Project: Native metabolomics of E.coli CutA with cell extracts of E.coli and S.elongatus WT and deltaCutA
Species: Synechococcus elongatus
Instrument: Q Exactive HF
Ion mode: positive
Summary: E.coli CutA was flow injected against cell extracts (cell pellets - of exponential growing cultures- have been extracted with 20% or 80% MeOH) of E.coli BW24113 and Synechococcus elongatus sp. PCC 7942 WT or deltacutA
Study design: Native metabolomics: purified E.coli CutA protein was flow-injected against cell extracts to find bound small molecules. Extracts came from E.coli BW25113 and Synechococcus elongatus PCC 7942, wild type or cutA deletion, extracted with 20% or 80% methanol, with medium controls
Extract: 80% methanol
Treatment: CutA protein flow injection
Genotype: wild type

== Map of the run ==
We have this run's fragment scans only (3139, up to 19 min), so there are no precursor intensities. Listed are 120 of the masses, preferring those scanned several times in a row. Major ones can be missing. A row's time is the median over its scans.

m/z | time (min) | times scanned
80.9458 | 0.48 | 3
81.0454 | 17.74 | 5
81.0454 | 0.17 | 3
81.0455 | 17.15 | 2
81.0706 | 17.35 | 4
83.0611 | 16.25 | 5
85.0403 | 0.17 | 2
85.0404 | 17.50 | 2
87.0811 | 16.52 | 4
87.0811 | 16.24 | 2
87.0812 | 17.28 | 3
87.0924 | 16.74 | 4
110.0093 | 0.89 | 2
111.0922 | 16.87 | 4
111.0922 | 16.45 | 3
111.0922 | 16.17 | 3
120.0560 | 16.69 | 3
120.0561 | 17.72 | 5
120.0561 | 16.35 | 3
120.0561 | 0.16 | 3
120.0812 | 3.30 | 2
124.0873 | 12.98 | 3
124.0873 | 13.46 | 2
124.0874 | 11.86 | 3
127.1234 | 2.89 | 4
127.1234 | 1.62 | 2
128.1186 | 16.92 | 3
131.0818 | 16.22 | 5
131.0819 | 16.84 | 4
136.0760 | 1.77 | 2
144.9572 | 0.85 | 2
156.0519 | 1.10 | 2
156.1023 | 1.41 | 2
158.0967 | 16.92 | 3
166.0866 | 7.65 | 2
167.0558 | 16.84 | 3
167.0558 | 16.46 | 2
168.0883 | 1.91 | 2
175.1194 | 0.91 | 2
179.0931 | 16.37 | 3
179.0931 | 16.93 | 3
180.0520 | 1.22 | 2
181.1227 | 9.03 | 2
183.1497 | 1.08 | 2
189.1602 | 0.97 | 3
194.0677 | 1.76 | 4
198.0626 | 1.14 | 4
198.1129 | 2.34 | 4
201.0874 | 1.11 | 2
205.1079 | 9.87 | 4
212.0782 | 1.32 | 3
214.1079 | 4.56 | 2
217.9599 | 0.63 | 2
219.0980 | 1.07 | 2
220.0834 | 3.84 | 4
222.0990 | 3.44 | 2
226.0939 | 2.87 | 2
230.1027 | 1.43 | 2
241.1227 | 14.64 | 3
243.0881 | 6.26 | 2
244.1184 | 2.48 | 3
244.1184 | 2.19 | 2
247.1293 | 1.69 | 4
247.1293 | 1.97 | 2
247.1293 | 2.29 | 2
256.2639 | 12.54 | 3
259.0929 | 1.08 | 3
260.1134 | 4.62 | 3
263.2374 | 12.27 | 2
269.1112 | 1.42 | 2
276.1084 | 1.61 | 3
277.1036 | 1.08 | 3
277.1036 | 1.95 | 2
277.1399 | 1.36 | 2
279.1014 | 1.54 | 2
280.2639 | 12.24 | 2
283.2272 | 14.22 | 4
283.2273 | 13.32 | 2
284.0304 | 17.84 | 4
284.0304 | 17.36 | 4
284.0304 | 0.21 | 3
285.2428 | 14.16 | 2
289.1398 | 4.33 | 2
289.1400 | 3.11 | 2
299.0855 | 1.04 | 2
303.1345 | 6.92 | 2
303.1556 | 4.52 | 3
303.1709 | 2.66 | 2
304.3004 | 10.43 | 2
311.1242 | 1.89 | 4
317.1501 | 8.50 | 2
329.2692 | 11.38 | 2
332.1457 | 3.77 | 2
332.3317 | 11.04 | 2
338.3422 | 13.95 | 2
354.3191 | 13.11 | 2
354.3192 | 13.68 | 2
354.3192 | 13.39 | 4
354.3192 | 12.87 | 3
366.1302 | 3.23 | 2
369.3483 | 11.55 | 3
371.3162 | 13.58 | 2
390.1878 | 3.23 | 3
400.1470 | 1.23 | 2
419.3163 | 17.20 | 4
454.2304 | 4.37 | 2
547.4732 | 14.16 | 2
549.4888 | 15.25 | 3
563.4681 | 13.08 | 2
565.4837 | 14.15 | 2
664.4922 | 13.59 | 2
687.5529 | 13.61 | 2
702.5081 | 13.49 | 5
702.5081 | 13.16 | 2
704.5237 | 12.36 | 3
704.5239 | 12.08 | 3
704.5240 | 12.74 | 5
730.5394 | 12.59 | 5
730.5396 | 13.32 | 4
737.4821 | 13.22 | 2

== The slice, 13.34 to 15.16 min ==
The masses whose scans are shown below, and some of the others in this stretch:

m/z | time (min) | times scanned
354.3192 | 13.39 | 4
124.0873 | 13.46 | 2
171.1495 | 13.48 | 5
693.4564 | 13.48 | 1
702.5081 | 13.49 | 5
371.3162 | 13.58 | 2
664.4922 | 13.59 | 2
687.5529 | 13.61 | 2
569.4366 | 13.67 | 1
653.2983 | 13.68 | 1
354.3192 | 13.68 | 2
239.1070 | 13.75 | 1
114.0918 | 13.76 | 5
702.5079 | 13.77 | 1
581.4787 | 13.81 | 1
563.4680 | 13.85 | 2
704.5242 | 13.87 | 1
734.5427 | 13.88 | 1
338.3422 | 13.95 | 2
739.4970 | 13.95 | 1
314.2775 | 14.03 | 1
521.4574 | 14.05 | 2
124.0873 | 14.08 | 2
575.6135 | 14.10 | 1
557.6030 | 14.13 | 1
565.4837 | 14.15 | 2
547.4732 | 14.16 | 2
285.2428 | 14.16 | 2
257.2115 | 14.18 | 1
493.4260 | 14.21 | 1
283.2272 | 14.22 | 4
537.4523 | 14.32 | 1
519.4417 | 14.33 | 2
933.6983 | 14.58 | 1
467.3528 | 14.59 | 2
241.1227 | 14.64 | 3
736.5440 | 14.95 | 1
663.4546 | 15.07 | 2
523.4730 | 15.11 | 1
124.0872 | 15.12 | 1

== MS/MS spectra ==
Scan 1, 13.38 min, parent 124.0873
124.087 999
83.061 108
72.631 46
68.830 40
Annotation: Ion formula C6H10N3+; adduct and structure open. A better scan would help confirm this. (p = 0.95)

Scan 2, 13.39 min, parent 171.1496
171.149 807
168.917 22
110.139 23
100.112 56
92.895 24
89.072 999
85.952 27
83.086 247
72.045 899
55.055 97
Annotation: Fragments: 89.072 C3H9N2O+, 83.086 C6H11+, 72.045 C3H6NO+, 55.055 C4H7+. Ion C9H19N2O+, likely [M+H]+ of C9H18N2O; structure open. (p = 0.90).
Chance of each structure for C9H18N2O [M+H]+:
  3-Cyclohexyl-1,1-dimethylurea, CN(C)C(=O)NC1CCCCC1 (0.28)
  other (0.72)

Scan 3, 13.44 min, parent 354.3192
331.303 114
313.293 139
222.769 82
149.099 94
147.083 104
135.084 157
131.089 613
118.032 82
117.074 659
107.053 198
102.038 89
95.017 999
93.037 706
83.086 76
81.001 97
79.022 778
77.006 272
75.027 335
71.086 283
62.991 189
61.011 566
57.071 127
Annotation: Low-mass fragments fit 83.086 C6H11+.

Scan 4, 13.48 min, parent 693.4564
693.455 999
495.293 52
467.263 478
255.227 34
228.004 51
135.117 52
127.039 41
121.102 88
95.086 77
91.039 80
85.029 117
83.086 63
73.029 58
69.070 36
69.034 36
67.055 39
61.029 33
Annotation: Low-mass fragments fit 121.102 C9H13+, 95.086 C7H11+, 91.039 C3H7O3+, 85.029 C4H5O2+, 83.086 C6H11+.

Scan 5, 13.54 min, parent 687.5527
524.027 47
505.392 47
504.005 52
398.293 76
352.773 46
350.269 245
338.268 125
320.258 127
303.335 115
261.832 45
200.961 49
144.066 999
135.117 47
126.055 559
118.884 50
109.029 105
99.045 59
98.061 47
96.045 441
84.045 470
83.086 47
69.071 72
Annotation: Ion C38H75N2O8+, likely [M+H]+ of C38H74N2O8; structure open. (p = 0.80).
Chance of each structure for C38H74N2O8 [M+H]+:
  CC(C)CCCCCCCCCCC(O)CC(=O)NC1C(O)OC(CO)C(O)C1NC(=O)CC(O)CCCCCCCCCCC(C)C (in silico) (0.06)
  CCCCCCCCCCCCCC(O)CC(=O)NC1C(O)OC(CO)C(O)C1NC(=O)CC(O)CCCCCCCCCCCCC (in silico) (0.05)
  other (0.89)

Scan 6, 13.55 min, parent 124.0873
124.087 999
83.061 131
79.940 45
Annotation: Ion formula C6H10N3+; adduct and structure open. A better scan would help confirm this. (p = 0.98)

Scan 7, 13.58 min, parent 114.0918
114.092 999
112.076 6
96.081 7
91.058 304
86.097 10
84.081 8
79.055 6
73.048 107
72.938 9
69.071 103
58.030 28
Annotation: Fragments: 69.071 C5H9+, 58.030 C2H4NO+. Ion formula C6H12NO+; adduct and structure open.

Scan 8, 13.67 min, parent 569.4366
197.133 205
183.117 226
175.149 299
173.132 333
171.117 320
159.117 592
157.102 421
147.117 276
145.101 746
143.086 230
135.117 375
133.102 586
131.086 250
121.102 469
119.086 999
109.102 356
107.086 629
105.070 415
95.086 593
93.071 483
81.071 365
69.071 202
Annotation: Fragments: 145.101 C11H13+, 119.086 C9H11+, 107.086 C8H11+. [M+H]+ of C40H56O2; probably Zeaxanthin, CC(C=CC=C(C)C=CC1=C(C)CC(O)CC1(C)C)=CC=CC=C(C)C=CC=C(C)C=CC1=C(C)CC(O)CC1(C)C or a near isomer. (p = 0.80). Likely class: Prenol lipids.
Chance of each structure for C40H56O2 [M+H]+:
  Zeaxanthin, CC(C=CC=C(C)C=CC1=C(C)CC(O)CC1(C)C)=CC=CC=C(C)C=CC=C(C)C=CC1=C(C)CC(O)CC1(C)C (0.43)
  Isozeaxanthin, CC(C=CC=C(C)C=CC1=C(C)C(O)CCC1(C)C)=CC=CC=C(C)C=CC=C(C)C=CC1=C(C)C(O)CCC1(C)C (0.03)
  other (0.54)

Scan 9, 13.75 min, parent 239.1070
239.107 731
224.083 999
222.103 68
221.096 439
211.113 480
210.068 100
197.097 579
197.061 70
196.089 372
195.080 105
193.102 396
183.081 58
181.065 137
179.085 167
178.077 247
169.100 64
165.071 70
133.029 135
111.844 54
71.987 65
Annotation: Ion formula C16H15O2+; adduct and structure open. (p = 1.00)

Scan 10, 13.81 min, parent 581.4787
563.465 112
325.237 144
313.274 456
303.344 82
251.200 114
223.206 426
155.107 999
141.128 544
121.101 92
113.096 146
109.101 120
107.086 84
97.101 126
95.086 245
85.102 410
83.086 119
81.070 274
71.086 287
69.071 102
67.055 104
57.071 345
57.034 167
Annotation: Fragments: 155.107 C9H15O2+, 141.128 C9H17O+, 85.102 C6H13+, 81.070 C6H9+, 71.086 C5H11+, 57.071 C4H9+. Ion formula probably C35H65O6+.

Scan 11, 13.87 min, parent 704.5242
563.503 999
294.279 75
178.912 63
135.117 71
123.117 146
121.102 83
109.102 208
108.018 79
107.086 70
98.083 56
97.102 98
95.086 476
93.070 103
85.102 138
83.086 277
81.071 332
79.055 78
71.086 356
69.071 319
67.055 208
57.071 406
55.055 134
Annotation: Assigned ions: 95.086 C7H11+, 71.086 C5H11+, 57.071 C4H9+. Ion formula C38H75NO8P+; adduct and structure open. (p = 1.00) Likely class: Glycerophospholipids.

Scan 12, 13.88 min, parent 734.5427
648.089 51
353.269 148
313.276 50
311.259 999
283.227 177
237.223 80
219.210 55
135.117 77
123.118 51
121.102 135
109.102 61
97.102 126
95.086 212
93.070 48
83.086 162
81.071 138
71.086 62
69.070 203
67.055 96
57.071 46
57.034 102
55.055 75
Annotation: Low-mass fragments fit 121.102 C9H13+, 95.086 C7H11+, 83.086 C6H11+, 81.071 C6H9+, 69.070 C5H9+.

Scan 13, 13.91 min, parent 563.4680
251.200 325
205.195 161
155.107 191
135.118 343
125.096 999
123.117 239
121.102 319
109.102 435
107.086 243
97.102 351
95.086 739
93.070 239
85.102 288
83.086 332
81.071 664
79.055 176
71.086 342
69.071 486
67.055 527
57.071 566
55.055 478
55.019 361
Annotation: Fragment formulas: 125.096 C8H13O+, 95.086 C7H11+, 81.071 C6H9+, 57.071 C4H9+. Ion formula probably C35H63O5+.

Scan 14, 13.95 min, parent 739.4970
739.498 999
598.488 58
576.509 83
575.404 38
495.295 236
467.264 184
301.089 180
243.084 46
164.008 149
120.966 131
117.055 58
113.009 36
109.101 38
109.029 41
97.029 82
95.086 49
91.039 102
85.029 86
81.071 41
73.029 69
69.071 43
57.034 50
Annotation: Low-mass fragments fit 117.055 C5H9O3+, 97.029 C5H5O2+, 91.039 C3H7O3+, 85.029 C4H5O2+, 73.029 C3H5O2+.

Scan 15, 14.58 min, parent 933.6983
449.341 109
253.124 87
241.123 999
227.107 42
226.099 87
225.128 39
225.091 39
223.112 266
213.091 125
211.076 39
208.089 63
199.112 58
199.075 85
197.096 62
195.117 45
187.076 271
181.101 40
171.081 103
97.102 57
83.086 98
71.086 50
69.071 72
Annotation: Ion formula C62H93O6+; adduct and structure open. (p = 0.92). Likely class: Prenol lipids.
Chance of each structure for C31H46O3 [2M+H]+:
  Phytonadione epoxide, (E,2S,3R)-, CC(=CCC12OC1(C)C(=O)c1ccccc1C2=O)CCCC(C)CCCC(C)CCCC(C)C (0.23)
  CC(=CCC1=C(C)C(=O)c2ccccc2C1=O)CC(O)CC(C)CCCC(C)CCCC(C)C (0.19)
  other (0.58)

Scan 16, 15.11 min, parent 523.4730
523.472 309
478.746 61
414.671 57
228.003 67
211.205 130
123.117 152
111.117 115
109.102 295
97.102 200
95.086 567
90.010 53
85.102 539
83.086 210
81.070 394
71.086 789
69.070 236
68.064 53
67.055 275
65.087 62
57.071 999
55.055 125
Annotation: Fragment formulas: 95.086 C7H11+, 85.102 C6H13+, 71.086 C5H11+, 57.071 C4H9+. Ion C33H63O4+, likely [M+H-H2O]+ of C33H64O5; structure open. (p = 0.94)

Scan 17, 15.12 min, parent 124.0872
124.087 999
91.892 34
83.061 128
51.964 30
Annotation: Ion formula C6H10N3+; adduct and structure open. (p = 0.99)

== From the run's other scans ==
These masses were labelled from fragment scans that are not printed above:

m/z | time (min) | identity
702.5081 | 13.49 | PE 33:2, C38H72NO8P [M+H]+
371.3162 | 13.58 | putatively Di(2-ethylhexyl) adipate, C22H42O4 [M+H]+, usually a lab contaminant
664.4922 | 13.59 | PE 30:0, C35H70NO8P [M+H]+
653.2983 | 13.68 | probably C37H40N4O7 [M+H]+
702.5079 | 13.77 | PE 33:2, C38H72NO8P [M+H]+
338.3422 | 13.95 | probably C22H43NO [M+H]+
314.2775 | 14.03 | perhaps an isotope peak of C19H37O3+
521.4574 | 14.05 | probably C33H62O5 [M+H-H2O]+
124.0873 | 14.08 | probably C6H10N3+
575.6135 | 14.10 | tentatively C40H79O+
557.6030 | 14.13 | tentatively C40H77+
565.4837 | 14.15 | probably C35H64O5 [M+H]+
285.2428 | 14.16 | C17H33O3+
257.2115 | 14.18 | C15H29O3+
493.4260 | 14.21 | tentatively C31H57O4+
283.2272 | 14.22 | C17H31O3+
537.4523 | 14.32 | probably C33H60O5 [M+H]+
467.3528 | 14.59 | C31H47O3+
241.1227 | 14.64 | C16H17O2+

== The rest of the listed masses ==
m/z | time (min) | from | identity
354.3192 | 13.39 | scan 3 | no label
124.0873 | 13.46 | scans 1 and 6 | probably C6H10N3+
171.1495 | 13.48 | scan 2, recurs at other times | probably C9H18N2O [M+H]+ (perhaps background, or a peak's tail)
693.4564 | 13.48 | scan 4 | no label
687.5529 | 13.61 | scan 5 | probably C38H74N2O8 [M+H]+
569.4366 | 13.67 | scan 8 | likely Zeaxanthin or an isomer, C40H56O2 [M+H]+
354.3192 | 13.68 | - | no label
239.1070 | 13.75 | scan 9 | C16H15O2+
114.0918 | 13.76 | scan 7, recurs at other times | probably C6H12NO+ (perhaps background, or a peak's tail)
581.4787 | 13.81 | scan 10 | tentatively C35H65O6+
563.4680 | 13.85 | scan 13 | tentatively C35H63O5+
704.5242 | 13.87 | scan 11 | C38H75NO8P+
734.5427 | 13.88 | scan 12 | no label
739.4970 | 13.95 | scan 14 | no label
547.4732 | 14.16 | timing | probably [M+H-H2O]+ of the molecule that gives 565.4837 (C35H64O5)
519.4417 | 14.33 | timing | probably [M+H-H2O]+ of the molecule that gives 537.4523 (C33H60O5)
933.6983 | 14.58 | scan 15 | C62H93O6+
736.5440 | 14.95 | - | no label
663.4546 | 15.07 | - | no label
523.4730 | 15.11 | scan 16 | probably C33H64O5 [M+H-H2O]+
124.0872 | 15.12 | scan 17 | C6H10N3+

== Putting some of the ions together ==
- At 14.15 min, 2 masses probably come from one molecule, C35H64O5: 565.4837 [M+H]+ and 547.4732 [M+H-H2O]+.
- At 14.32 min, 2 masses probably come from one molecule, C33H60O5: 537.4523 [M+H]+ and 519.4417 [M+H-H2O]+.